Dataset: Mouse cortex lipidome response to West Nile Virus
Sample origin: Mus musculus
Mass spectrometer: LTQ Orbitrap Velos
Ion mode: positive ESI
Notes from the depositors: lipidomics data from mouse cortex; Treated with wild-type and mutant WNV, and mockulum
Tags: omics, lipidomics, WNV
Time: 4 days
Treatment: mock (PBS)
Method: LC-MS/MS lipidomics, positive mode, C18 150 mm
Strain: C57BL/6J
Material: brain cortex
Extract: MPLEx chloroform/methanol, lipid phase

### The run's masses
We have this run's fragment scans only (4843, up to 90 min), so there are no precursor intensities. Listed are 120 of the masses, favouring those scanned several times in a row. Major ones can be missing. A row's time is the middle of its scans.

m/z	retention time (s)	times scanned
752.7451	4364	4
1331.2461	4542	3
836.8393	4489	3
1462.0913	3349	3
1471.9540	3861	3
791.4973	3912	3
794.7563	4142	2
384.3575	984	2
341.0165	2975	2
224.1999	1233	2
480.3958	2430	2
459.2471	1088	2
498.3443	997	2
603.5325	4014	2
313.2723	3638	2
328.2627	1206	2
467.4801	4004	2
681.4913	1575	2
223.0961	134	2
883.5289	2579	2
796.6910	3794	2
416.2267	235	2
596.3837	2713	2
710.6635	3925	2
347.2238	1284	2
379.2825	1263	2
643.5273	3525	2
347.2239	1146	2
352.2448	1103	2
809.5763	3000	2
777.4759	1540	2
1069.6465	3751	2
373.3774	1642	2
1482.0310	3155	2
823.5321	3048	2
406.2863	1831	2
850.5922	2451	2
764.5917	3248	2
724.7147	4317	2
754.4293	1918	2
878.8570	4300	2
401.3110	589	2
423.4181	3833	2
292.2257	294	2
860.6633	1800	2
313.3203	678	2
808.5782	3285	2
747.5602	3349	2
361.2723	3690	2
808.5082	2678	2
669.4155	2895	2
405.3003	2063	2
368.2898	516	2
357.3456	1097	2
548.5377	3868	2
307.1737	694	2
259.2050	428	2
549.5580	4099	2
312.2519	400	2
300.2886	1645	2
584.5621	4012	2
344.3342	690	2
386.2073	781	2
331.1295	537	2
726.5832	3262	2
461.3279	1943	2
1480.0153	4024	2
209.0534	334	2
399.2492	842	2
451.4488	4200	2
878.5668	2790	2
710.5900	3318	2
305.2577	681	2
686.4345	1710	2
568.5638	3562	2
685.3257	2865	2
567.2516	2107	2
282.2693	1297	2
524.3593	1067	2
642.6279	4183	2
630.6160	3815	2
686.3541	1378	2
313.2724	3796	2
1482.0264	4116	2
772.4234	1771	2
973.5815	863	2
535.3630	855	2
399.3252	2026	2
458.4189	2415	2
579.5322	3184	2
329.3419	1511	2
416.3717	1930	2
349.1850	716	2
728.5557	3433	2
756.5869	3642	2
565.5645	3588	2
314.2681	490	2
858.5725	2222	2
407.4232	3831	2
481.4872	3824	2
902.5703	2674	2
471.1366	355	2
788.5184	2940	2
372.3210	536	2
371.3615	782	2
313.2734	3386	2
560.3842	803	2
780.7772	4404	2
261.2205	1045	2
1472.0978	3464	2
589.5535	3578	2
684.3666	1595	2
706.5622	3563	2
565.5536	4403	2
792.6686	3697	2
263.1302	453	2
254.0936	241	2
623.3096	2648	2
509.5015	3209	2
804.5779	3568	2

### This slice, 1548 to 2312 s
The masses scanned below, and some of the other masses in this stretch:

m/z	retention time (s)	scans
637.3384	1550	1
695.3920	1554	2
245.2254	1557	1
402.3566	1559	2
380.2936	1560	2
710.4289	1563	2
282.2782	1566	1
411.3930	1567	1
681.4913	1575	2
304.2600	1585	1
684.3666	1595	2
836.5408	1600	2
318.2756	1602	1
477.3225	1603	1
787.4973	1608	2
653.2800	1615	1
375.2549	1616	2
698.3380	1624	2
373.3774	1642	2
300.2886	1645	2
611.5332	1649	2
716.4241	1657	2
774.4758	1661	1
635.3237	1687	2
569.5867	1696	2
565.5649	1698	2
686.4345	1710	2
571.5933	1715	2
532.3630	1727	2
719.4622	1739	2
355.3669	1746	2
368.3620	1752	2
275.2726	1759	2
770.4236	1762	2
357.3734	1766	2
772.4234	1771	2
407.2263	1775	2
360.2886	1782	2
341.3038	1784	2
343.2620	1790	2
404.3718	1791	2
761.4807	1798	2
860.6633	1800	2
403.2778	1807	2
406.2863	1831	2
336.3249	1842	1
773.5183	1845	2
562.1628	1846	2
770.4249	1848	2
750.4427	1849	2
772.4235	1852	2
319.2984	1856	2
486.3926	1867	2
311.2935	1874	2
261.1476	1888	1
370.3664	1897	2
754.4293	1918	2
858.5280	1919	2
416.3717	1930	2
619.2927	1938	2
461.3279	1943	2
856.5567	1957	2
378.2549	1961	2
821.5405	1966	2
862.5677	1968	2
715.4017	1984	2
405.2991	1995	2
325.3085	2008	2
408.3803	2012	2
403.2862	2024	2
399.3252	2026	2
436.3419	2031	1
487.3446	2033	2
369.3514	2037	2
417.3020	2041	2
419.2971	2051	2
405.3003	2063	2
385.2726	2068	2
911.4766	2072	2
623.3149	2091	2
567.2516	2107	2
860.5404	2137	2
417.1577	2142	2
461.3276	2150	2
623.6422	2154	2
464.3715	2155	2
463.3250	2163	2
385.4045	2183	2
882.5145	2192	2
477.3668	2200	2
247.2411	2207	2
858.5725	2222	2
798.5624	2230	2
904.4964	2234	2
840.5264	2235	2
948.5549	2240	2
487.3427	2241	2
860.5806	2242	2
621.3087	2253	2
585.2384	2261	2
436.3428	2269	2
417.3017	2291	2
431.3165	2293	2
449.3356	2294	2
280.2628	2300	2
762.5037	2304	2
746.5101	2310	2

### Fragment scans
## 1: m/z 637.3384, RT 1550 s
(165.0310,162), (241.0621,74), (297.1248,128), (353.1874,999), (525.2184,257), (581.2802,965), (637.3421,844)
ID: Unknown.

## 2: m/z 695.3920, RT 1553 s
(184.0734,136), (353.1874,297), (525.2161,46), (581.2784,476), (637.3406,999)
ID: Ranked ion formulas (unconfirmed): C32H59N2O14+, score 0.11.

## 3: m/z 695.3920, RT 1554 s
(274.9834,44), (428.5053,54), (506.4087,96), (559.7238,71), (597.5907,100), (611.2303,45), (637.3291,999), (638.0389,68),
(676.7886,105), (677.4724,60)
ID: Ranked ion formulas (unconfirmed): C32H59N2O14+, score 0.09.

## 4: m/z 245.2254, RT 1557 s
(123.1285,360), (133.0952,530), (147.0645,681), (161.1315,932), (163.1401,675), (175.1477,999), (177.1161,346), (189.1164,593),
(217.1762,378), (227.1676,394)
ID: Best ion formula, uncertain: C18H29+. This ion alone may not settle the call. Much of the strong signal is not assigned to this ion.

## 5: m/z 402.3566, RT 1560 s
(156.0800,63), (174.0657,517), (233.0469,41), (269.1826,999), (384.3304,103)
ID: Composition C23H48NO4+; not identified further. This scan alone may not settle the call. Much of the strong signal is not assigned to this ion.

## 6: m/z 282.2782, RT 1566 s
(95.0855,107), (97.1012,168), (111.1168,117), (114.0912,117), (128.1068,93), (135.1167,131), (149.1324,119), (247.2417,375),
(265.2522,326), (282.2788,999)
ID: A weak lead: FA 18:1 amide, C18H35NO, [M+H]+. (p = 0.53).
Peak formulas, by exact mass:
  95.0855 = C7H11+
  97.1012 = C7H13+
  111.1168 = C8H15+
  114.0912 = C6H12NO+
  128.1068 = C7H14NO+
  135.1167 = C10H15+
  149.1324 = C11H17+
  247.2417 = C18H31+ loss of H2O + NH3
  265.2522 = C18H33O+ loss of NH3
  282.2788 = precursor

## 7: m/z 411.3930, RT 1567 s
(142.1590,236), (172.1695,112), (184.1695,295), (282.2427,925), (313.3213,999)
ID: Ion C25H51N2O2+, likely [M+H]+ of C25H50N2O2; structure open. (p = 0.72).
Peak formulas, by exact mass:
  142.1590 = C9H20N+
  172.1695 = C10H22NO+
  184.1695 = C11H22NO+
  282.2427 = C17H32NO2+
  313.3213 = C19H41N2O+ loss of C6H10O

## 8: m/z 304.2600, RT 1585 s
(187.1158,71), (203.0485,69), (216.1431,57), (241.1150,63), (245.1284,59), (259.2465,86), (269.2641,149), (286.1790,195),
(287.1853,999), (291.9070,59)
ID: Composition C18H35NNaO+; not identified further. This ion alone may not settle the call. Much of the strong signal is not assigned to this ion.

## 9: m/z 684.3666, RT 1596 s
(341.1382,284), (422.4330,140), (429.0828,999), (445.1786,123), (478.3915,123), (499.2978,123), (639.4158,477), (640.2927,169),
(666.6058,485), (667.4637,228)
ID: Reads as siloxane background ion. This scan alone may not settle the call. (p = 0.93)

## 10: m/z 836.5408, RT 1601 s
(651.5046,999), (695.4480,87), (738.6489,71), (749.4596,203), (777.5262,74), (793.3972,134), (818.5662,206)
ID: Composition C46H79NO10P+; not identified further. This scan alone may not settle the call.

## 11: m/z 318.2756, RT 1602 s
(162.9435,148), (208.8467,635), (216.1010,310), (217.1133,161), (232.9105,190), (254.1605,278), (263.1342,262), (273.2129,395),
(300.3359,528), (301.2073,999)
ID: Best ion formula, uncertain: C19H37NNaO+. This scan alone may not settle the call. Much of the strong signal is not assigned to this ion.

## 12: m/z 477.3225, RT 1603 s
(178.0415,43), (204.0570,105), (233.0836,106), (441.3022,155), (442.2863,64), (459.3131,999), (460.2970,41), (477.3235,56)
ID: Neutral losses: H2O to 459.3131, 2 H2O to 441.3022. Ranked ion formulas (unconfirmed): C28H46ClN2O2+, score 0.63; C29H41N4O2+, score 0.14. The first would be C28H45ClN2O2 as [M+H]+. Assuming C28H46ClN2O2+: assigned product ions: 460.2970 C28H43ClNO2+, 459.3131 C28H44ClN2O+, 442.2863 C28H41ClNO+, 441.3022 C28H42ClN2+, 233.0836 C13H14ClN2+, 204.0570 C12H11ClN+, 178.0415 C10H9ClN+.

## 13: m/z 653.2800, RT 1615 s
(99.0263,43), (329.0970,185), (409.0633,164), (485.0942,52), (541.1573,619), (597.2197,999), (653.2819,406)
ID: Neutral losses: C4H8 to 597.2197. Ranked ion formulas (unconfirmed): C36H42N2NaO8+, score 0.16.

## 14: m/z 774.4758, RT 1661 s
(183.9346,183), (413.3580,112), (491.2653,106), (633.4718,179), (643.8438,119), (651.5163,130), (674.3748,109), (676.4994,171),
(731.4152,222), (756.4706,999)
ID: Best ion formula, uncertain: C43H68NO11+. (p = 0.53).
Peak formulas, by exact mass:
  491.2653 = C27H39O8+
  633.4718 = C38H65O7+
  756.4706 = C43H66NO10+ loss of H2O

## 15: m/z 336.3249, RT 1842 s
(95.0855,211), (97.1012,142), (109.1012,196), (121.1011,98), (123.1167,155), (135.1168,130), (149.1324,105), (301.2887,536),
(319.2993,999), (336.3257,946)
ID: Composition C22H42NO+; not identified further. (p = 0.99).
Peak formulas, by exact mass:
  95.0855 = C7H11+
  97.1012 = C7H13+
  109.1012 = C8H13+
  121.1011 = C9H13+
  123.1167 = C9H15+
  135.1168 = C10H15+
  149.1324 = C11H17+
  301.2887 = C22H37+ loss of H2O + NH3
  319.2993 = C22H39O+ loss of NH3
  336.3257 = precursor

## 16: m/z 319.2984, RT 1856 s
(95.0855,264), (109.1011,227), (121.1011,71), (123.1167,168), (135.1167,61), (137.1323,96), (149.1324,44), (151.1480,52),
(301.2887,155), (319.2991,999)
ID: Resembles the [M+H-H2O]+ spectrum of FA 18:2 (m/z 263.2369); the precursor differs by +C4H8. Ion formula C22H39O+. Suggests C4H8 more (longer chain).
Peak formulas, by exact mass:
  95.0855 = C7H11+
  109.1011 = C8H13+
  121.1011 = C9H13+
  123.1167 = C9H15+
  135.1167 = C10H15+
  137.1323 = C10H17+
  149.1324 = C11H17+
  151.1480 = C11H19+
  301.2887 = C22H37+ loss of H2O
  319.2991 = precursor

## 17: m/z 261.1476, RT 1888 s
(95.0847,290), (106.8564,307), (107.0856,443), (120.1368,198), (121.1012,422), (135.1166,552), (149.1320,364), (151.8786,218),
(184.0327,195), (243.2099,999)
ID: Best ion formula, uncertain: C16H21O3+. (p = 0.71).
Candidates for C16H20O3 [M+H]+, with the chance of each:
  5-(1-adamantyl)-2-methylfuran-3-carboxylic acid, Cc1oc(C23CC4CC(CC(C4)C2)C3)cc1C(=O)O: 0.17
  3-(2,2-dimethyl-1-adamantyl)furan-2,5-dione, CC1(C)C2CC3CC(C2)CC1(C1=CC(=O)OC1=O)C3: 0.09
  methyl 5-(1-adamantyl)furan-2-carboxylate, COC(=O)c1ccc(C23CC4CC(CC(C4)C2)C3)o1: 0.04
  not listed: 0.70
Peak formulas, by exact mass:
  95.0847 = C7H11+
  107.0856 = C8H11+
  121.1012 = C9H13+
  135.1166 = C10H15+
  149.1320 = C11H17+

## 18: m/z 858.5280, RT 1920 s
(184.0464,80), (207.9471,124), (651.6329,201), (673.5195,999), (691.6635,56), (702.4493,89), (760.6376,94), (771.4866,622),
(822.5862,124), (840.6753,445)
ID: PS 42:9, C48H76NO10P, [M+H]+; phosphatidylserine by its class-specific fragments. Sum composition; the individual chains are not resolved.
Peak formulas, by exact mass:
  673.5195 = C45H69O4+
  702.4493 = C40H65NO7P+
  771.4866 = C44H70NO8P+•

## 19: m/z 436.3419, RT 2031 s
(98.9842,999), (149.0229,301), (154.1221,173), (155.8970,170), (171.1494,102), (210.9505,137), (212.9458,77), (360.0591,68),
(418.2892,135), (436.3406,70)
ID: Best ion formula, uncertain: C26H46NO4+. This scan alone may not settle the call. Much of the strong signal is not assigned to this ion.

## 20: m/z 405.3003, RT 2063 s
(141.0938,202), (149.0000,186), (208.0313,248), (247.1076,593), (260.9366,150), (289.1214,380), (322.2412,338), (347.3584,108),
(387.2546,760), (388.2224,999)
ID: Best ion formula, uncertain: C25H41O4+. This scan alone may not settle the call. Much of the strong signal is not assigned to this ion.

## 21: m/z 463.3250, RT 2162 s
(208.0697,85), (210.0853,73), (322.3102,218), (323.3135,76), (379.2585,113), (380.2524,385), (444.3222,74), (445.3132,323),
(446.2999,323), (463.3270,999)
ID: Neutral losses: NH3 to 446.2999. Ranked ion formulas (unconfirmed): C23H44N4NaO4+, score 0.30.

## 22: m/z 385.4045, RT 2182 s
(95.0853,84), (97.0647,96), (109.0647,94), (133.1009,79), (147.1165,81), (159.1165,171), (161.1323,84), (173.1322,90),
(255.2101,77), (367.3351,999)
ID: Low-mass fragments fit 173.1322 C13H17+, 161.1323 C12H17+, 159.1165 C12H15+, 147.1165 C11H15+, 133.1009 C10H13+, 109.0647 C7H9O+, 97.0647 C6H9O+, 95.0853 C7H11+.

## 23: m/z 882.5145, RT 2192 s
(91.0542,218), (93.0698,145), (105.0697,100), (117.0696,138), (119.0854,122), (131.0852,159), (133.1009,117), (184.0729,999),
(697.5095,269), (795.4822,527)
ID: Low-mass fragments fit 133.1009 C10H13+, 131.0852 C10H11+, 119.0854 C9H11+, 117.0696 C9H9+, 105.0697 C8H9+, 93.0698 C7H9+, 91.0542 C7H7+.

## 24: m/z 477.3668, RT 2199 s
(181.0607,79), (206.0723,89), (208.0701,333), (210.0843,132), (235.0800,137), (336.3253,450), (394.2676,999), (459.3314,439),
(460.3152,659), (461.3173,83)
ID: Best ion formula, uncertain: C28H49N2O4+. This scan alone may not settle the call.

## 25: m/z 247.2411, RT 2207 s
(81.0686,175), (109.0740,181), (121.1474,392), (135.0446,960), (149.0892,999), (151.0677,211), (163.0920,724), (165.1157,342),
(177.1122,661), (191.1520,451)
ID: Composition C18H31+; not identified further. This scan alone may not settle the call. Much of the strong signal is not assigned to this ion.

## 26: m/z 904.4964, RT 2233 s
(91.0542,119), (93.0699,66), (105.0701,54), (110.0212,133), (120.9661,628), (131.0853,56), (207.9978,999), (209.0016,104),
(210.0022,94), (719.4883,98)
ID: Low-mass fragments fit 131.0853 C10H11+, 105.0701 C8H9+, 93.0699 C7H9+, 91.0542 C7H7+.

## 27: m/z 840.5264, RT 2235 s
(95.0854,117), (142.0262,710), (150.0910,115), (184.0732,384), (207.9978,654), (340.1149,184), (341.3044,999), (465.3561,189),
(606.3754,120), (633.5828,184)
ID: Low-mass fragments fit 95.0854 C7H11+.

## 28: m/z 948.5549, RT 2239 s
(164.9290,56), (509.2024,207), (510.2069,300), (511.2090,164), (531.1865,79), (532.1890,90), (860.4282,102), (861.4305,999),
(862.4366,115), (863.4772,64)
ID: Best ion formula, uncertain: C51H83NO13P+. This ion alone may not settle the call. Much of the strong signal is not assigned to this ion.

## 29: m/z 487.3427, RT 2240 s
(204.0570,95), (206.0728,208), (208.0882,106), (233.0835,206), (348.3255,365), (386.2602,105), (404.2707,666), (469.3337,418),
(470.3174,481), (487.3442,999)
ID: Best ion formula, uncertain: C30H47O5+. This scan alone may not settle the call.

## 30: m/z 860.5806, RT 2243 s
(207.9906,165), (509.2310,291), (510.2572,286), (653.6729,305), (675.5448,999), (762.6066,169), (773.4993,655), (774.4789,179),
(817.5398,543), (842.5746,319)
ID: Neutral losses: H2O to 842.5746, H3PO4 to 762.6066.

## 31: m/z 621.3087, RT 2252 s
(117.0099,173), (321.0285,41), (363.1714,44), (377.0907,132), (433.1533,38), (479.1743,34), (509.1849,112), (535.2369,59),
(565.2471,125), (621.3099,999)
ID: Ion C33H51O7P2+, likely [M+H]+ of C33H50O7P2; structure open. This scan alone may not settle the call. (p = 0.88).
Candidates for C33H50O7P2 [M+H]+, with the chance of each:
  CC(C)(C)c1ccc(OP2OCC3(CO2)COP(=O)(Oc2ccc(C(C)(C)C)cc2C(C)(C)C)OC3)c(C(C)(C)C)c1: 0.29
  CC(C)(C)c1ccc(OP2(=O)OCC3(CO2)COP(=O)(c2ccc(C(C)(C)C)cc2C(C)(C)C)OC3)c(C(C)(C)C)c1 (in silico): 0.03
  not listed: 0.68
Peak formulas, by exact mass:
  321.0285 = C11H15O7P2+
  363.1714 = C20H28O4P+
  377.0907 = C15H23O7P2+
  433.1533 = C19H31O7P2+
  479.1743 = C24H33O6P2+
  509.1849 = C25H35O7P2+
  535.2369 = C28H41O6P2+ loss of C5H10O
  565.2471 = C29H43O7P2+ loss of C4H8
  621.3099 = precursor

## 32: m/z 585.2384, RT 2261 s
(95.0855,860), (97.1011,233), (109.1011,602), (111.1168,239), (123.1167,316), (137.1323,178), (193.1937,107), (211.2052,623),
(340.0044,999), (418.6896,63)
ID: Low-mass fragments fit 137.1323 C10H17+, 123.1167 C9H15+, 111.1168 C8H15+, 109.1011 C8H13+, 97.1011 C7H13+, 95.0855 C7H11+.

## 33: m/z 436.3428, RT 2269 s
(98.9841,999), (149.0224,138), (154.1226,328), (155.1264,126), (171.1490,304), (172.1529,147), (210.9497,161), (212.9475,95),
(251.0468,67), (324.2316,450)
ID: Best ion formula, uncertain: C26H46NO4+. This scan alone may not settle the call.

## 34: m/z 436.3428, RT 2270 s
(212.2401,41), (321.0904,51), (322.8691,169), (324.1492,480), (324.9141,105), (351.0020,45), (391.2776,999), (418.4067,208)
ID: Best ion formula, uncertain: C26H46NO4+. This scan alone may not settle the call. Much of the strong signal is not assigned to this ion.

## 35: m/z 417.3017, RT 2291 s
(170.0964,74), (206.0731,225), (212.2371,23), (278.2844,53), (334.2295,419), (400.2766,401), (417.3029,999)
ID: Neutral losses: NH3 to 400.2766. Low-mass fragments fit 170.0964 C12H12N+. Ranked ion formulas (unconfirmed): C26H42ClN2+, score 0.48.

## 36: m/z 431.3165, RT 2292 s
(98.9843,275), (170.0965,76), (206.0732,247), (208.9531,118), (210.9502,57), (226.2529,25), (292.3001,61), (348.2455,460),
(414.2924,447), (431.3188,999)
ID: Neutral losses: NH3 to 414.2924. Low-mass fragments fit 170.0965 C12H12N+.

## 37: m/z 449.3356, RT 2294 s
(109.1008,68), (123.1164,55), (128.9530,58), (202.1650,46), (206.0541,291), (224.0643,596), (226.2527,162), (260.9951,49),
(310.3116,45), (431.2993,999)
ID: Best ion formula, uncertain: C26H45N2O4+. This scan alone may not settle the call.

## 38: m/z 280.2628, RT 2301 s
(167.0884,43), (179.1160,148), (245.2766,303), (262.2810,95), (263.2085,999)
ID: Composition C18H34NO+; not identified further. This scan alone may not settle the call. Much of the strong signal is not assigned to this ion.

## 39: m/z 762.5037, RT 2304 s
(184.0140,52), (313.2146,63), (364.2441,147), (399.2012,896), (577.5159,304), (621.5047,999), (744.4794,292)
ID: Composition C43H73NO8P+; not identified further. This scan alone may not settle the call.

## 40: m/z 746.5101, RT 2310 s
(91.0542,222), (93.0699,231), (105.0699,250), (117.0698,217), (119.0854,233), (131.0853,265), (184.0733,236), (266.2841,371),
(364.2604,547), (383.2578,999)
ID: Best ion formula, uncertain: C43H73NO7P+. (p = 0.68).
Peak formulas, by exact mass:
  91.0542 = C7H7+
  93.0699 = C7H9+
  105.0699 = C8H9+
  117.0698 = C9H9+
  119.0854 = C9H11+
  131.0853 = C10H11+
  184.0733 = C5H15NO4P+
  266.2841 = C18H36N+
  364.2604 = C18H39NO4P+
  383.2578 = C25H35O3+

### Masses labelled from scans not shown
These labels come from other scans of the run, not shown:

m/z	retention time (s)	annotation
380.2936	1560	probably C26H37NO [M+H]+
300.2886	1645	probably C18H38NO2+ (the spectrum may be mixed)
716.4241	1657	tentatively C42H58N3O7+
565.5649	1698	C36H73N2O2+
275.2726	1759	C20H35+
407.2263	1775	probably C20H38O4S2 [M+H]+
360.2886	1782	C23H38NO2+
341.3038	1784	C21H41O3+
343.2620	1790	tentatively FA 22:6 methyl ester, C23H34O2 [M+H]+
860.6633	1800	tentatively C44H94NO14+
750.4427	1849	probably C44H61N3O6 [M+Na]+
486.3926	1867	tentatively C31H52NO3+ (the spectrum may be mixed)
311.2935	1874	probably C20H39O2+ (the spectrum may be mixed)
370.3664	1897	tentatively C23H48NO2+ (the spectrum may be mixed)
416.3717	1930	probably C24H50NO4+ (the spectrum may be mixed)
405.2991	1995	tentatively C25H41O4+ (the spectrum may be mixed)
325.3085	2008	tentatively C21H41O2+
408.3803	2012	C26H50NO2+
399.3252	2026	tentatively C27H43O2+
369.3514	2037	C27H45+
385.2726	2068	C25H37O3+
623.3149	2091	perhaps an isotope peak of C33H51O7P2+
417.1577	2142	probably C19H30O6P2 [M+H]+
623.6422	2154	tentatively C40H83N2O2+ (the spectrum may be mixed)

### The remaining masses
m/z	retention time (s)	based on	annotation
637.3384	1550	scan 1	no label
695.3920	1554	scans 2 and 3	no label
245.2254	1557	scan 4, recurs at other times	tentatively C18H29+ (the spectrum may be mixed) (perhaps background, or a peak's tail)
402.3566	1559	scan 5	probably C23H48NO4+ (the spectrum may be mixed)
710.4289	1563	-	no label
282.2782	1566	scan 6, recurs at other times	tentatively FA 18:1 amide, C18H35NO [M+H]+, usually a lab contaminant (perhaps background, or a peak's tail)
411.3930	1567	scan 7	probably C25H50N2O2 [M+H]+
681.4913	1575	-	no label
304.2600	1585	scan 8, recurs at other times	probably C18H35NNaO+ (the spectrum may be mixed) (perhaps background, or a peak's tail)
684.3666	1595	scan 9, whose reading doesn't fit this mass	no label
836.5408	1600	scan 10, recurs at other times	probably C46H79NO10P+ (perhaps background, or a peak's tail)
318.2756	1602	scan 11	tentatively C19H37NNaO+ (the spectrum may be mixed)
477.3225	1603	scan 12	no label
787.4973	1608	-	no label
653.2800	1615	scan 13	no label
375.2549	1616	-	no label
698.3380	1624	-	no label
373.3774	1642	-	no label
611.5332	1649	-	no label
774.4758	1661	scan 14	tentatively C43H68NO11+
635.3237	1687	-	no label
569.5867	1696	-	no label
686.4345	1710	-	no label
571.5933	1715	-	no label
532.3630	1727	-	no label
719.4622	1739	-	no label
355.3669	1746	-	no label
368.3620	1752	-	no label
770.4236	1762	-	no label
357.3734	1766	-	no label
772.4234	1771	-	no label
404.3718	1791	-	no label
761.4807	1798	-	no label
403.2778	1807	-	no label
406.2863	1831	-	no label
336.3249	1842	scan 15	C22H42NO+
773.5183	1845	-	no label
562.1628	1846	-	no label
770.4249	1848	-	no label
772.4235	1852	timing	probably [M+2Na-H]+ of the molecule that gives 750.4427 (C44H61N3O6)
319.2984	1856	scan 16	C22H39O+
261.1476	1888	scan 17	tentatively C16H21O3+
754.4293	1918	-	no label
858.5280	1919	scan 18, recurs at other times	PS 42:9, C48H76NO10P [M+H]+ (perhaps background, or a peak's tail)
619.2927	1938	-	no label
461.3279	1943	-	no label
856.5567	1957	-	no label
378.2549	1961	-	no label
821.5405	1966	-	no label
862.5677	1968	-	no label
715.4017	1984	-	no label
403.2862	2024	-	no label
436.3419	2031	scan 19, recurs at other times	tentatively C26H46NO4+ (the spectrum may be mixed) (perhaps background, or a peak's tail)
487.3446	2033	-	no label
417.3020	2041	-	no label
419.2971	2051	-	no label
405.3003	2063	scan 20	tentatively C25H41O4+ (the spectrum may be mixed)
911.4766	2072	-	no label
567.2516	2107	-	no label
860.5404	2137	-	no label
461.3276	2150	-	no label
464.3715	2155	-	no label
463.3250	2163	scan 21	no label
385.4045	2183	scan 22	no label
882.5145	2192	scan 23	no label
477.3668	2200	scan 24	tentatively C28H49N2O4+
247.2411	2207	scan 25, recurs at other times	probably C18H31+ (the spectrum may be mixed) (perhaps background, or a peak's tail)
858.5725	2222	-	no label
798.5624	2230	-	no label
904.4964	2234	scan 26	no label
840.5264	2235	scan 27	no label
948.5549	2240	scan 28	tentatively C51H83NO13P+ (the spectrum may be mixed)
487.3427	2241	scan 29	tentatively C30H47O5+
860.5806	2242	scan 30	no label
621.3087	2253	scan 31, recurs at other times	probably C33H50O7P2 [M+H]+ (perhaps background, or a peak's tail)
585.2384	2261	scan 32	no label
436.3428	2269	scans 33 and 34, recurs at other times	tentatively C26H46NO4+ (perhaps background, or a peak's tail)
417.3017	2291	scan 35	no label
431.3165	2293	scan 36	no label
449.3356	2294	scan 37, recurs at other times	tentatively C26H45N2O4+ (perhaps background, or a peak's tail)
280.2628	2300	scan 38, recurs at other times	probably C18H34NO+ (the spectrum may be mixed) (perhaps background, or a peak's tail)
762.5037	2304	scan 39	probably C43H73NO8P+
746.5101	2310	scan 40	tentatively C43H73NO7P+

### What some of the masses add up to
- At 1849 s, 2 masses probably come from one molecule, C44H61N3O6: 750.4427 [M+Na]+ and 772.4235 [M+2Na-H]+.